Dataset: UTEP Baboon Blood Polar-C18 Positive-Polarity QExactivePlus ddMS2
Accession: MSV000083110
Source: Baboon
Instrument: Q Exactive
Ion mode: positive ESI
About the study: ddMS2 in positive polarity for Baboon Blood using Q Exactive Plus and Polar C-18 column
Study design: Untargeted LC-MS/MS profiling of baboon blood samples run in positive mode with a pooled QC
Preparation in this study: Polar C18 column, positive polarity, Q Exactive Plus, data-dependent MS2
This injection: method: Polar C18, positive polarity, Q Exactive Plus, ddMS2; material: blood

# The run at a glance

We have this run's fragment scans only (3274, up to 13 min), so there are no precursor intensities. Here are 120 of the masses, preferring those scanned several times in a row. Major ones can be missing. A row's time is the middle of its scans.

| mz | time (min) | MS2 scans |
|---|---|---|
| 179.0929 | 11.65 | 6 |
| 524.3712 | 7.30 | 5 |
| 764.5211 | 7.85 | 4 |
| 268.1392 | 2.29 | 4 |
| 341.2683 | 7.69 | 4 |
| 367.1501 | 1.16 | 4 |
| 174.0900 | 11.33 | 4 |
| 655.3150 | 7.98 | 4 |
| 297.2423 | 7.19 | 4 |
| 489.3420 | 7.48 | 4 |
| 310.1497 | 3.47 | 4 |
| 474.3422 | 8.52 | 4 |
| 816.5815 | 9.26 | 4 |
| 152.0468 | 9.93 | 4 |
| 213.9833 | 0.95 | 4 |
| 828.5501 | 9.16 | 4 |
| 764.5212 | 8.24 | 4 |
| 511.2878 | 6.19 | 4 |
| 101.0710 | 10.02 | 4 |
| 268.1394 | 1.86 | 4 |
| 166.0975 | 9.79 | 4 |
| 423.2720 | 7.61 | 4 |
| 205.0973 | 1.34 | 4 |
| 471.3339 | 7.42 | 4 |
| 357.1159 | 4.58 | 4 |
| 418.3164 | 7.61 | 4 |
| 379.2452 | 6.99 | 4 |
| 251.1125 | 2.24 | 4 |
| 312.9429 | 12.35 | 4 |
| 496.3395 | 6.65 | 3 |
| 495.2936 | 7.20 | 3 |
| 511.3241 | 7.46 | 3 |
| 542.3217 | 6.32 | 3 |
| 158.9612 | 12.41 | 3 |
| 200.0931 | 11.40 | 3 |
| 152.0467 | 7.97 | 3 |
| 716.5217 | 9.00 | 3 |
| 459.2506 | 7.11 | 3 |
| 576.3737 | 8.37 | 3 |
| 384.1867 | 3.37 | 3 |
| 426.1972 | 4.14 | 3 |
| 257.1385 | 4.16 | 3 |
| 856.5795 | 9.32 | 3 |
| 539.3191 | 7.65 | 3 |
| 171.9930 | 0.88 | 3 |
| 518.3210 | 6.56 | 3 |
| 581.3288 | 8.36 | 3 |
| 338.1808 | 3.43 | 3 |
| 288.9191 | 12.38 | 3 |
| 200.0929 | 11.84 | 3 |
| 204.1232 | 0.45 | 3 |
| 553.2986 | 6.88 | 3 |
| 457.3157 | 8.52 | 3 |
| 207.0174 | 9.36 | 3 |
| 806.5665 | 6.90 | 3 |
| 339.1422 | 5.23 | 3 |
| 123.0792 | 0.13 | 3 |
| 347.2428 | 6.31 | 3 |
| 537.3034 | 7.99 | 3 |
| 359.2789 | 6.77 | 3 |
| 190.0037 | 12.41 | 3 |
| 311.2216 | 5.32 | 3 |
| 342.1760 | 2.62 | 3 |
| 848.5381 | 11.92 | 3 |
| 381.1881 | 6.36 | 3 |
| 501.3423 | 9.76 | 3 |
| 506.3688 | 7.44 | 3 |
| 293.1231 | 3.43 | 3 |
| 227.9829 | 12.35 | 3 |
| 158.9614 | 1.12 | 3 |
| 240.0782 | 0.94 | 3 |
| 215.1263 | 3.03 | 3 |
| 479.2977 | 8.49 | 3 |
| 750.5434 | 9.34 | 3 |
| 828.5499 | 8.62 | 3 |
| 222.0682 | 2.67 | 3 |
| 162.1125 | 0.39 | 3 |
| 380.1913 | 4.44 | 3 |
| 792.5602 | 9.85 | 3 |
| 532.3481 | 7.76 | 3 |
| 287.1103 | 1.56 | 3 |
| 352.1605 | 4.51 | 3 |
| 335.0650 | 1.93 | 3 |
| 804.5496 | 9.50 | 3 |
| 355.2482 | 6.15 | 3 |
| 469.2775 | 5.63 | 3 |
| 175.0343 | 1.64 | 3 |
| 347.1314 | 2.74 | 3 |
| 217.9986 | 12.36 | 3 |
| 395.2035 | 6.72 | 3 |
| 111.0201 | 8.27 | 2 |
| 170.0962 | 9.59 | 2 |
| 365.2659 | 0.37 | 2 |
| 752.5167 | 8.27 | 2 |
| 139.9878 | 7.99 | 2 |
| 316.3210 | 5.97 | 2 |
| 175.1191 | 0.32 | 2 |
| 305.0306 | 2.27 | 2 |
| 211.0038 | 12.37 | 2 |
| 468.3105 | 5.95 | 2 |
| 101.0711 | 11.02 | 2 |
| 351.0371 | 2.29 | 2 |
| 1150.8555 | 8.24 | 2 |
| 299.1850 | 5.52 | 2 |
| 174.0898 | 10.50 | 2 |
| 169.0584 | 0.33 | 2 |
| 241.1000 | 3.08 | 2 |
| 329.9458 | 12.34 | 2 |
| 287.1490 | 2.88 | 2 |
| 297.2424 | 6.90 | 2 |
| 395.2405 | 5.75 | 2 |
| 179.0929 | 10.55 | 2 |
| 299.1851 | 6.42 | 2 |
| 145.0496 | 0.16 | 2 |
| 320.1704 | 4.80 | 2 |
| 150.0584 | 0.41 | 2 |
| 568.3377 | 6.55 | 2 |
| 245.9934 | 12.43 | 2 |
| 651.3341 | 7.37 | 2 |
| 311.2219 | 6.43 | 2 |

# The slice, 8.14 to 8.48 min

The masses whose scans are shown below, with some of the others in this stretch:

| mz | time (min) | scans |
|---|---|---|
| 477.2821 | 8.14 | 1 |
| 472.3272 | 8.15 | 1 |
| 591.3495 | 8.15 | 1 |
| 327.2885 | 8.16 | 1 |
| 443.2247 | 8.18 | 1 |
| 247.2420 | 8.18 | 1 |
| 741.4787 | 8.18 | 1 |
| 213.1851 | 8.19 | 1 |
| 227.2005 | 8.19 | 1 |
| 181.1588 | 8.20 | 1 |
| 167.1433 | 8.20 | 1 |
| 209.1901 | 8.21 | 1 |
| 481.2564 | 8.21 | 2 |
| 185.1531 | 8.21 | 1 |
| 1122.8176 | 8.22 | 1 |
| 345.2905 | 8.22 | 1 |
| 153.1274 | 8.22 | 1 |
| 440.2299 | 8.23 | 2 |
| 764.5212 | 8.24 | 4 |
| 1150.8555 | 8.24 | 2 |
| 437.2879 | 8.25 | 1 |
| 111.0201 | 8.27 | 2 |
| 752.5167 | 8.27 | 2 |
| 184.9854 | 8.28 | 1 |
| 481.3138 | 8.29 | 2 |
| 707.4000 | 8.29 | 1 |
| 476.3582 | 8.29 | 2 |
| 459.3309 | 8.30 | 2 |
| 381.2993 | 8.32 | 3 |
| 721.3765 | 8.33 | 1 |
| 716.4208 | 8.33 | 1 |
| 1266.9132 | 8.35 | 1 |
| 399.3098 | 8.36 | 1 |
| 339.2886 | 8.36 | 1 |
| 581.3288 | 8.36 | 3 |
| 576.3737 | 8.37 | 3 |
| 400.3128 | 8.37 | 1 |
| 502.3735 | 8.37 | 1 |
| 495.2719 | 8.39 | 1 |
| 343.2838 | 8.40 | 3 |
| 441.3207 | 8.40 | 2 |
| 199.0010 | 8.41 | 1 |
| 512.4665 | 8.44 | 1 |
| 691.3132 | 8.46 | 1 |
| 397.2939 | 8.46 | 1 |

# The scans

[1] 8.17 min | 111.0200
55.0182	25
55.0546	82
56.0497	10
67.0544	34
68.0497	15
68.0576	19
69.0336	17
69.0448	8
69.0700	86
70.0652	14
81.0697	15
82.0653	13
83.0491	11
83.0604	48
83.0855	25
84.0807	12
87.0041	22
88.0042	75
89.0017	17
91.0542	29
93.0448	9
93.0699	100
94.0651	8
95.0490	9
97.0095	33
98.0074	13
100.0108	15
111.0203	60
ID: Small ions: 55.0182 C3H3O+. No formula scored well. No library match.

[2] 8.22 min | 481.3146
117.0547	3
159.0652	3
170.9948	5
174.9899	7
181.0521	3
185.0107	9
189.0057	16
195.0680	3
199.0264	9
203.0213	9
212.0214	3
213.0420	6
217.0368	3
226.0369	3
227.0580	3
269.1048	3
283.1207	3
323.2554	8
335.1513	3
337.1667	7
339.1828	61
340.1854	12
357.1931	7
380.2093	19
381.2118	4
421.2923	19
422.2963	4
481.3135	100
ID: Mass differences fit C2H4O2 to 421.2923. Tentative composition C25H46NaO7+. This scan alone may not settle the call.

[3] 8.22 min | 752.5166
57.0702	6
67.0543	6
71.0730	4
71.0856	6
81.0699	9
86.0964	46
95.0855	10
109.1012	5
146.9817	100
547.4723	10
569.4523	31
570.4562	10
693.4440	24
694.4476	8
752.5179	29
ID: Mass differences fit C3H9N to 693.4440. Likely formula C40H76NO8P ([M+Na]+, ion C40H76NNaO8P+). Estimated probability 0.86. Likely class: Glycerophospholipids.

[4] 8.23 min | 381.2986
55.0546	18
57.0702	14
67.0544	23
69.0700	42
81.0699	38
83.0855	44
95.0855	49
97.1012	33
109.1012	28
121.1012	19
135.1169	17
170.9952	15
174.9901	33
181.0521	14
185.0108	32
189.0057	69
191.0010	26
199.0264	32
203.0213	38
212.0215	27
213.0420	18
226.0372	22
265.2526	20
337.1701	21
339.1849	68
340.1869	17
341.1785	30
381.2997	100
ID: Ion formula C23H41O4+; adduct and structure open. This scan alone may not settle the call. Some main peaks are unassigned, so the spectrum may be mixed.

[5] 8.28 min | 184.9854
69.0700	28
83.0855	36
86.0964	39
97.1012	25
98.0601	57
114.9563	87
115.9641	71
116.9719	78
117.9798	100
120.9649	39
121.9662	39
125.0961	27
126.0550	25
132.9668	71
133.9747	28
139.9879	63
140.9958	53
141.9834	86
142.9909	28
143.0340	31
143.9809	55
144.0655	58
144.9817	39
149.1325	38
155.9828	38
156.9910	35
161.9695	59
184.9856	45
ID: Likely inorganic or metal-containing ion. This scan alone may not settle the call. Estimated probability 0.78.

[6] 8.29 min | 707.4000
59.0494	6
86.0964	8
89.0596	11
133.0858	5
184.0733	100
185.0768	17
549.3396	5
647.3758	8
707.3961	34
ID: Small ions: 89.0596 C4H9O2+, 86.0964 C5H12N+, 59.0494 C3H7O+. No formula scored well. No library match.

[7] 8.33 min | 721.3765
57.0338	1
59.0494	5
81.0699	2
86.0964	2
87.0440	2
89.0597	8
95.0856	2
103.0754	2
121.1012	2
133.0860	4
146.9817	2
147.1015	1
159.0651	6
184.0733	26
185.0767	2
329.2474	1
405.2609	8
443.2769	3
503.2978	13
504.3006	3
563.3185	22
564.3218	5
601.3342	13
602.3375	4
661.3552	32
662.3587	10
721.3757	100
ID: Mass differences fit C2H4O2 to 661.3552. Small ions: 133.0860 C6H13O3+, 103.0754 C5H11O2+, 89.0597 C4H9O2+, 86.0964 C5H12N+, 59.0494 C3H7O+. No formula scored well. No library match.

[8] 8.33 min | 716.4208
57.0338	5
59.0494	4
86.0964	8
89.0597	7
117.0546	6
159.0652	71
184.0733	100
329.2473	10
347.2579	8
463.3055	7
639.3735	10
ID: Small ions: 159.0652 C7H11O4+, 117.0546 C5H9O3+, 89.0597 C4H9O2+, 86.0964 C5H12N+. No formula scored well. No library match.

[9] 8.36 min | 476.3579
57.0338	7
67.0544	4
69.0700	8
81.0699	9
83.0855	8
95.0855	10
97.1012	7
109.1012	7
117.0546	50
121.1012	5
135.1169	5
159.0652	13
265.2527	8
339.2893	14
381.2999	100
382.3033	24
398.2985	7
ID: Likely formula C25H46O7 ([M+NH4]+, ion C25H50NO7+). Estimated probability 0.97.
Possible structures for C25H46O7 [M+NH4]+ (probability):
  CCCCCCCCCCCCCCCC(CC(=O)OC(CO)COC(C)=O)OC(C)=O: 9%
  not listed: 91%

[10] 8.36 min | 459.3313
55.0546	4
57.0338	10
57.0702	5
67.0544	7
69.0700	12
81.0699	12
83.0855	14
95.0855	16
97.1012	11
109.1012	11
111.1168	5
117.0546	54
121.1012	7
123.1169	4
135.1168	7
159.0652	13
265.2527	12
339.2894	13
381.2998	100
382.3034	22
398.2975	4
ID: Comes out with scan 9, and the two masses fit one molecule, C25H46O7, as [M+NH4]+ there and [M+H]+ here. That would make the ion C25H47O7+.
Possible structures for C25H46O7 [M+H]+ (probability):
  CCCCCCCCCCCCCCCC(CC(=O)OC(CO)COC(C)=O)OC(C)=O: 9%
  not listed: 91%

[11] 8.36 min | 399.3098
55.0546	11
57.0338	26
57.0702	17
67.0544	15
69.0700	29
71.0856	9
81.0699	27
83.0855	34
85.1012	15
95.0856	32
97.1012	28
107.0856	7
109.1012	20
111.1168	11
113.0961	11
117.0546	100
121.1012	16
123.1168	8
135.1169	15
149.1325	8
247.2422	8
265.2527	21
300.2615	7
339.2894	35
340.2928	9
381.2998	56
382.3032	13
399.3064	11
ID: Mass differences fit H2O to 381.2998, C2H4O2 to 339.2894. Tentative composition C23H43O5+.

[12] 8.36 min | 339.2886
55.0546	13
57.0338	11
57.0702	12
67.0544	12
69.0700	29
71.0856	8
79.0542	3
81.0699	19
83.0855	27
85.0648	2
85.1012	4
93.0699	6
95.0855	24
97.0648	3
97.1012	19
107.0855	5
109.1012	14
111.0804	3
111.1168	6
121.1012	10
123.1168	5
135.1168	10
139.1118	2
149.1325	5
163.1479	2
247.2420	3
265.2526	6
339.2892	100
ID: Ion formula C21H39O3+; adduct and structure open. Estimated probability 1.00. Likely class: Glycerolipids.

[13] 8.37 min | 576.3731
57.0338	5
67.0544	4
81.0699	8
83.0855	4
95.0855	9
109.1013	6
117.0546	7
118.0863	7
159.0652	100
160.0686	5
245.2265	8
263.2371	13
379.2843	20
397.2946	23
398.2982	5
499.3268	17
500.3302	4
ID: Tentatively 2,3-diacetyloxypropyl 9,10-diacetyloxyoctadecanoate, CCCCCCCCC(OC(C)=O)C(CCCCCCCC(=O)OCC(COC(C)=O)OC(C)=O)OC(C)=O or a related isomer (C29H50O10, [M+NH4]+). Estimated probability 0.50.
Possible structures for C29H50O10 [M+NH4]+ (probability):
  2,3-diacetyloxypropyl 9,10-diacetyloxyoctadecanoate, CCCCCCCCC(OC(C)=O)C(CCCCCCCC(=O)OCC(COC(C)=O)OC(C)=O)OC(C)=O: 11%
  1,3-diacetyloxypropan-2-yl 9,10-diacetyloxyoctadecanoate, CCCCCCCCC(OC(C)=O)C(CCCCCCCC(=O)OC(COC(C)=O)COC(C)=O)OC(C)=O: 3%
  not listed: 86%

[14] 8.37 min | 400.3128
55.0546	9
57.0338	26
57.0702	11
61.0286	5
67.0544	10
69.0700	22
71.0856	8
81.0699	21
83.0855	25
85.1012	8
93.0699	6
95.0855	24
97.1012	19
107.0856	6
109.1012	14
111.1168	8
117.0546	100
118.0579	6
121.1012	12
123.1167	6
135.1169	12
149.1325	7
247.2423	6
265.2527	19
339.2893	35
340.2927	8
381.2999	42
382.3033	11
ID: Tentative composition C23H43O5+.

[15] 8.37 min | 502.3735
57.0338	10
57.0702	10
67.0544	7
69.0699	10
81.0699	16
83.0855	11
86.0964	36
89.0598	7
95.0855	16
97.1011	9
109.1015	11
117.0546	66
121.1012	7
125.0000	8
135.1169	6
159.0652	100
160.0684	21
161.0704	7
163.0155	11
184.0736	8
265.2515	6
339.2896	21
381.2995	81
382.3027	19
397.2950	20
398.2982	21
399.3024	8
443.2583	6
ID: Assigned product ions: 381.2995 C23H41O4+, 339.2896 C21H39O3+, 159.0652 C7H11O4+, 117.0546 C5H9O3+. Tentative composition C27H52NO7+. Estimated probability 0.69.

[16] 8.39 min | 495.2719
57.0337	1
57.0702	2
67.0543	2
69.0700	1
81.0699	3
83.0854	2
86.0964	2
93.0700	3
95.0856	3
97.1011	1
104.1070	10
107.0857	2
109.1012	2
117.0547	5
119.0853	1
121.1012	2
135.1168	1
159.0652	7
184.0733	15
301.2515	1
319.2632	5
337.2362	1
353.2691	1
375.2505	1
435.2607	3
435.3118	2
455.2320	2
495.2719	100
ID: Small ions: 159.0652 C7H11O4+, 117.0547 C5H9O3+, 104.1070 C5H14NO+, 95.0856 C7H11+, 81.0699 C6H9+. No formula scored well. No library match.

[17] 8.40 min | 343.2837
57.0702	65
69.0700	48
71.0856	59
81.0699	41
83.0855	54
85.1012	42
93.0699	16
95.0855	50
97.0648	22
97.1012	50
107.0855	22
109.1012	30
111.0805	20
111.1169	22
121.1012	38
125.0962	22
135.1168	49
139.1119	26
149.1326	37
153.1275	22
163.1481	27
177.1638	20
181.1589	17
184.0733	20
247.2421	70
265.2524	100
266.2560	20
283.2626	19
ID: Mass differences fit C2H4O2 to 283.2626. Peaks explained: 265.2524 C18H33O+, 247.2421 C18H31+. Tentatively 9-acetyloxyoctadecanoic acid, CCCCCCCCCC(CCCCCCCC(=O)O)OC(C)=O or a related isomer (C20H38O4, [M+H]+). Estimated probability 0.52. Likely class: Fatty Acyls.
Possible structures for C20H38O4 [M+H]+ (probability):
  9-acetyloxyoctadecanoic acid, CCCCCCCCCC(CCCCCCCC(=O)O)OC(C)=O: 5%
  12-acetyloxyoctadecanoic acid, CCCCCCC(CCCCCCCCCCC(=O)O)OC(C)=O: 5%
  8-acetyloxyoctadecanoic acid, CCCCCCCCCCC(CCCCCCC(=O)O)OC(C)=O: 5%
  10-acetyloxyoctadecanoic acid, CCCCCCCCC(CCCCCCCCC(=O)O)OC(C)=O: 3%
  not listed: 82%

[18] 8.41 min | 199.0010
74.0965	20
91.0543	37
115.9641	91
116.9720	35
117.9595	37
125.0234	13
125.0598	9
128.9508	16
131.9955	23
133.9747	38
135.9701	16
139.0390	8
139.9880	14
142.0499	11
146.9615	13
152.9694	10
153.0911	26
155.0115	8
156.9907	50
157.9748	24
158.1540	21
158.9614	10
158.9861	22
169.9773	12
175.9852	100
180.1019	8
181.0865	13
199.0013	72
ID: Mass differences fit C2H2O to 156.9907. No formula scored well. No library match.

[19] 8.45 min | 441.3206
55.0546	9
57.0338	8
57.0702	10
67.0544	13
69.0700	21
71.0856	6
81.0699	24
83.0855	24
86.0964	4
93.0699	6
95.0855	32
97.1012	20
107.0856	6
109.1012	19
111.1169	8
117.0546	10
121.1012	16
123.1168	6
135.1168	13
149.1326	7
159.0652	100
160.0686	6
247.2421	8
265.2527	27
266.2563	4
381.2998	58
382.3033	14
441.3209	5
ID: Mass differences fit C2H4O2 to 381.2998. Likely formula C25H44O6 ([M+H]+, ion C25H45O6+). Estimated probability 0.98. Likely class: Glycerolipids.

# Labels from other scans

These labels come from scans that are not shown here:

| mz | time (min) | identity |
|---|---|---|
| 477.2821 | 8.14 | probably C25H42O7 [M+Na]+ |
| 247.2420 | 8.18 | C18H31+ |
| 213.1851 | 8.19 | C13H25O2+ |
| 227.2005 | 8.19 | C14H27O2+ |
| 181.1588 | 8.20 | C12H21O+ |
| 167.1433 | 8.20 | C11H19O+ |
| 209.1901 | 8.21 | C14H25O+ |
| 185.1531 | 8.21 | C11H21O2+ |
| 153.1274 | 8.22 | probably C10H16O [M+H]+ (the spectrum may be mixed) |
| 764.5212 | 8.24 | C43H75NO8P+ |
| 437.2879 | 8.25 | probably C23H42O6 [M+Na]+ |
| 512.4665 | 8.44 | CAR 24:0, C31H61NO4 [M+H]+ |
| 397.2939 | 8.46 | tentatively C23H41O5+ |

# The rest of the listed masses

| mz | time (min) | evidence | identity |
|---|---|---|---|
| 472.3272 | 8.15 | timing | probably [M+NH4]+ of the molecule that gives 477.2821 (C25H42O7) |
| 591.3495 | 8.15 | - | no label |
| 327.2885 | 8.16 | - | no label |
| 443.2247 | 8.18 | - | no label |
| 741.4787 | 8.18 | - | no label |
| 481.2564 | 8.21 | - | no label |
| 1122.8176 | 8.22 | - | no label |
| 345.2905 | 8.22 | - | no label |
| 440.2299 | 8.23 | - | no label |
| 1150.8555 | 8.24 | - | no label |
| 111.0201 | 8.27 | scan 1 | no label |
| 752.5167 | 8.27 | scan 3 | probably C40H76NO8P [M+Na]+ |
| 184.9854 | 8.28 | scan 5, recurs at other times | probably an inorganic or metal-containing ion (perhaps background, or a peak's tail) |
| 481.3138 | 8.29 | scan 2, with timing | probably [M+Na]+ of the molecule that gives 459.3309 (C25H46O7) |
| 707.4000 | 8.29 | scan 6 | no label |
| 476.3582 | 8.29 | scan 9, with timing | probably [M+NH4]+ of the molecule that gives 459.3309 (C25H46O7) |
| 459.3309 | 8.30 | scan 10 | probably C25H46O7 [M+H]+ |
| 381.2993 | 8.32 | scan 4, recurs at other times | probably C23H41O4+ (the spectrum may be mixed) (perhaps background, or a peak's tail) |
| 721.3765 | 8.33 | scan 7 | no label |
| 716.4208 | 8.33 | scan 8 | no label |
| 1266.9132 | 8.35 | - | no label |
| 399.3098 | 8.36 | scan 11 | tentatively C23H43O5+ |
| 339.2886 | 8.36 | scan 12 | C21H39O3+ |
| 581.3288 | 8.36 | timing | probably [M+Na]+ of the molecule that gives 576.3737 (C29H50O10) |
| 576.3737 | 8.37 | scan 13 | tentatively 2,3-diacetyloxypropyl 9,10-diacetyloxyoctadecanoate or an isomer, C29H50O10 [M+NH4]+ |
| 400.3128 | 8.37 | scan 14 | perhaps an isotope peak of C23H43O5+ |
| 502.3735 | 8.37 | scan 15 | tentatively C27H52NO7+ |
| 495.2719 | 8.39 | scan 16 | no label |
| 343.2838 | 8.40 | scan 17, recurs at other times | tentatively 9-acetyloxyoctadecanoic acid or an isomer, C20H38O4 [M+H]+ (perhaps background, or a peak's tail) |
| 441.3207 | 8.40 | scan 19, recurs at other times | probably C25H44O6 [M+H]+ (perhaps background, or a peak's tail) |
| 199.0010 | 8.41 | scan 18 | no label |
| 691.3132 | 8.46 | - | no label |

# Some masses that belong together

- At 8.14 min, 2 masses probably come from one molecule, C25H42O7: 477.2821 [M+Na]+ and 472.3272 [M+NH4]+.
- At 8.30 min, 3 masses probably come from one molecule, C25H46O7: 459.3309 [M+H]+, 481.3138 [M+Na]+ and 476.3582 [M+NH4]+.
- At 8.37 min, 2 masses probably come from one molecule, tentatively 2,3-diacetyloxypropyl 9,10-diacetyloxyoctadecanoate or an isomer (C29H50O10): 576.3737 [M+NH4]+ and 581.3288 [M+Na]+.